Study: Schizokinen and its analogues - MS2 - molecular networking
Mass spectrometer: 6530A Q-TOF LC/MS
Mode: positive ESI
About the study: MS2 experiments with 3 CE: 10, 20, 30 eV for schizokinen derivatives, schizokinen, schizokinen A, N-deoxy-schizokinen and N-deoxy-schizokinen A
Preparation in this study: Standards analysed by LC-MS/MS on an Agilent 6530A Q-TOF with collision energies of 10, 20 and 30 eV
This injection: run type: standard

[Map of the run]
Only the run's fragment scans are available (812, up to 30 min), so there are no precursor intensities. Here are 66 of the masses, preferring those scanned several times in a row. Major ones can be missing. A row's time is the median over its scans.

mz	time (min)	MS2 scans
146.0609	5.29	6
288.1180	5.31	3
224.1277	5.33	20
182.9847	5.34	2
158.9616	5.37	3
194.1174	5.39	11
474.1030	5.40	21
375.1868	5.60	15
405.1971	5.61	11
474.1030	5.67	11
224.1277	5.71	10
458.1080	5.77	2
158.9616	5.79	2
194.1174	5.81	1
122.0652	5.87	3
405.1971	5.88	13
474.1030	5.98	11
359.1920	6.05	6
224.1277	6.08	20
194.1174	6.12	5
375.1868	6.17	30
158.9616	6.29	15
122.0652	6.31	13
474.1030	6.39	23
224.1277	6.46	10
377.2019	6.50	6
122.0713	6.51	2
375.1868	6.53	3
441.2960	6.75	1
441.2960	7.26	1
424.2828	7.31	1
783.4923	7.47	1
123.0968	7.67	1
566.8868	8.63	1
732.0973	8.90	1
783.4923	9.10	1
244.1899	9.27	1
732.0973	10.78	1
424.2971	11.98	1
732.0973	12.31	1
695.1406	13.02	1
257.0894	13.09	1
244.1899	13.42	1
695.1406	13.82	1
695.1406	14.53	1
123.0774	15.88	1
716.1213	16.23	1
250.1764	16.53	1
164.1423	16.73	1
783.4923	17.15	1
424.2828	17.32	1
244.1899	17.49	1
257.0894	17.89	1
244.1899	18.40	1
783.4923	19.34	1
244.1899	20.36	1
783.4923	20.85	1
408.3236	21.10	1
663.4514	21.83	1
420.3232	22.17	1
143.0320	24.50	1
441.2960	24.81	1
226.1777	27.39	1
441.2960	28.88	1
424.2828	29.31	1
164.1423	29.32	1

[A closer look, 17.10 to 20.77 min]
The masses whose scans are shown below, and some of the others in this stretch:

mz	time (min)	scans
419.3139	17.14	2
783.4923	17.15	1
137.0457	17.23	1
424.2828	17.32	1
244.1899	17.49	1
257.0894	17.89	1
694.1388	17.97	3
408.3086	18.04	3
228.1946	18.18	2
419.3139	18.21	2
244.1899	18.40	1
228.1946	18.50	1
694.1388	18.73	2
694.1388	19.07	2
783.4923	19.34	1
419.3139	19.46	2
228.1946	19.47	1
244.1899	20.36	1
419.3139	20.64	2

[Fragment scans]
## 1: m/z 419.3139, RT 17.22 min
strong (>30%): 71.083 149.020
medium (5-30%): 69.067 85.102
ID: Ion formula probably C26H43O4+. A better scan would help confirm this. Much of the strong signal is not assigned to this ion.

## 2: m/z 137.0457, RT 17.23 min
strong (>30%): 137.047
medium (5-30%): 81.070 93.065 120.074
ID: Ion formula probably C5H5N4O+.

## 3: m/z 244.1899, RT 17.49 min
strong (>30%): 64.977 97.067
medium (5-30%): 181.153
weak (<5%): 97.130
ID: Ion formula probably C13H26NO3+. Much of the strong signal is not assigned to this ion.

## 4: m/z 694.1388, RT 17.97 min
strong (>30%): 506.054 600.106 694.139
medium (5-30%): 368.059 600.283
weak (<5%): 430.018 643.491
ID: Candidate ion formulas, none certain: C33H28NO16+, score 0.67. Assuming C33H28NO16+: fragment formulas: 506.054 C21H16NO14+, 368.059 C15H14NO10+. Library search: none.

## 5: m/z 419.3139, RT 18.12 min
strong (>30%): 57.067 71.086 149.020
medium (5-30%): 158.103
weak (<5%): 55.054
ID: Ion formula probably C26H43O4+. A better scan would help confirm this. Much of the strong signal is not assigned to this ion.

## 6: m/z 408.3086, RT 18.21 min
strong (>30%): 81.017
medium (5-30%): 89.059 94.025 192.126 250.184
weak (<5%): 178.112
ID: Small ions: 89.059 C4H9O2+. Candidate ion formulas, none certain: C24H42NO4+, score 0.12. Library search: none.

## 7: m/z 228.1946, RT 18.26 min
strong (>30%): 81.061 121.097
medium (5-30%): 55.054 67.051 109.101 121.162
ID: Small ions: 109.101 C8H13+, 55.054 C4H7+. Formula: undetermined. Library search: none.

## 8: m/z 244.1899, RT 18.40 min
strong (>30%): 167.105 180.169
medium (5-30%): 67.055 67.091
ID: Ion formula probably C13H26NO3+. Much of the strong signal is not assigned to this ion.

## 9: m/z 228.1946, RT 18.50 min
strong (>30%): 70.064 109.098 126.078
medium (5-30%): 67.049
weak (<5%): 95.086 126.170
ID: Ion formula probably C13H26NO2+. The call may need more than this one scan. Much of the strong signal is not assigned to this ion.

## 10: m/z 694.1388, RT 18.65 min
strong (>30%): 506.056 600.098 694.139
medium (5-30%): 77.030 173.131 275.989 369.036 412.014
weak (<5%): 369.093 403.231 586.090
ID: Candidate ion formulas, none certain: C33H28NO16+, score 0.66. Assuming C33H28NO16+: assigned product ions: 600.098 C27H22NO15+, 506.056 C21H16NO14+, 412.014 C15H10NO13+, 173.131 C13H17+. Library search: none.

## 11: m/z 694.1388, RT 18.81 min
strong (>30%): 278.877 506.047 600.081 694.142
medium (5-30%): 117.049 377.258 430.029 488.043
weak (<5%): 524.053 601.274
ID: Ion formula probably C36H31N3O6P3+. A better scan would help confirm this.

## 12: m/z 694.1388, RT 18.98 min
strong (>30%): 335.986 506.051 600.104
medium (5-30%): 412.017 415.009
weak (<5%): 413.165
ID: Ion formula probably C36H31N3O6P3+. A better scan would help confirm this.

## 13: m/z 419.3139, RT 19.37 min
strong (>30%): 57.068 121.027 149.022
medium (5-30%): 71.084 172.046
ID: [M+H]+ of C26H42O4; a weak lead is Diisononyl phthalate, CC(C)CCCCCCOC(=O)c1ccccc1C(=O)OCCCCCCC(C)C or something close to it. Confidence 0.62. Likely class: Benzene and substituted derivatives.
Fragment ions:
121.027: C7H5O2+
149.022: C8H5O3+
Structure candidates for C26H42O4 [M+H]+, most likely first:
Diisononyl phthalate, CC(C)CCCCCCOC(=O)c1ccccc1C(=O)OCCCCCCC(C)C: 0.36
Octyl decyl phthalate, CCCCCCCCCCOC(=O)c1ccccc1C(=O)OCCCCCCCC: 0.09
Dinonyl phthalate, CCCCCCCCCOC(=O)c1ccccc1C(=O)OCCCCCCCCC: 0.07
CC(C)CCCCCCCCOC(=O)c1ccccc1C(=O)OCCCCC(C)C: 0.07
CC(C)CCCCCCCOC(=O)c1ccccc1C(=O)OCCCCCC(C)C: 0.04
something else: 0.37

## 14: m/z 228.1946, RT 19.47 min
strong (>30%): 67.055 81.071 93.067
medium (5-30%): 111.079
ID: The ion is C13H26NO2+.

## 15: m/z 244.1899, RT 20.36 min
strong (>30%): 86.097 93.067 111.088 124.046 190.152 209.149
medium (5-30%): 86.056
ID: Ion formula probably C13H26NO3+. Much of the strong signal is not assigned to this ion.

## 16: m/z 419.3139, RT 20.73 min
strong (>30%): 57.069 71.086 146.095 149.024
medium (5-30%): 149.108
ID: Likely formula C26H42O4 ([M+H]+, ion C26H43O4+).

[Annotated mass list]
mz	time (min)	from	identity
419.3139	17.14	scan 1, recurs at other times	tentatively C26H43O4+ (the spectrum may be mixed) (perhaps background, or a peak's tail)
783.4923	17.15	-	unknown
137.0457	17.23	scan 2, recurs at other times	tentatively C5H5N4O+ (perhaps background, or a peak's tail)
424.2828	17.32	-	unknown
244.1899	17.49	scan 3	tentatively C13H26NO3+ (the spectrum may be mixed)
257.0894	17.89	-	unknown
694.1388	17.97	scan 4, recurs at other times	unknown (perhaps background, or a peak's tail)
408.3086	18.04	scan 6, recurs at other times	unknown (perhaps background, or a peak's tail)
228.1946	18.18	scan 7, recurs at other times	unknown (perhaps background, or a peak's tail)
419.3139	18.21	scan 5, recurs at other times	tentatively C26H43O4+ (the spectrum may be mixed) (perhaps background, or a peak's tail)
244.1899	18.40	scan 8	tentatively C13H26NO3+ (the spectrum may be mixed)
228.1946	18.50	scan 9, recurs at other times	tentatively C13H26NO2+ (the spectrum may be mixed) (perhaps background, or a peak's tail)
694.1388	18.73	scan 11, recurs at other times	tentatively C36H31N3O6P3+ (perhaps background, or a peak's tail)
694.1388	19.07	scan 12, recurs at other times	tentatively C36H31N3O6P3+ (perhaps background, or a peak's tail)
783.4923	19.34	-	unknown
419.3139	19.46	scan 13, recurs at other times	tentatively Diisononyl phthalate or an isomer, C26H42O4 [M+H]+, usually a lab contaminant (perhaps background, or a peak's tail)
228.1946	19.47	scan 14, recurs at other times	probably C13H26NO2+ (perhaps background, or a peak's tail)
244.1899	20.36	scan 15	tentatively C13H26NO3+ (the spectrum may be mixed)
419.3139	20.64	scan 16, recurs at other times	probably C26H42O4 [M+H]+ (perhaps background, or a peak's tail)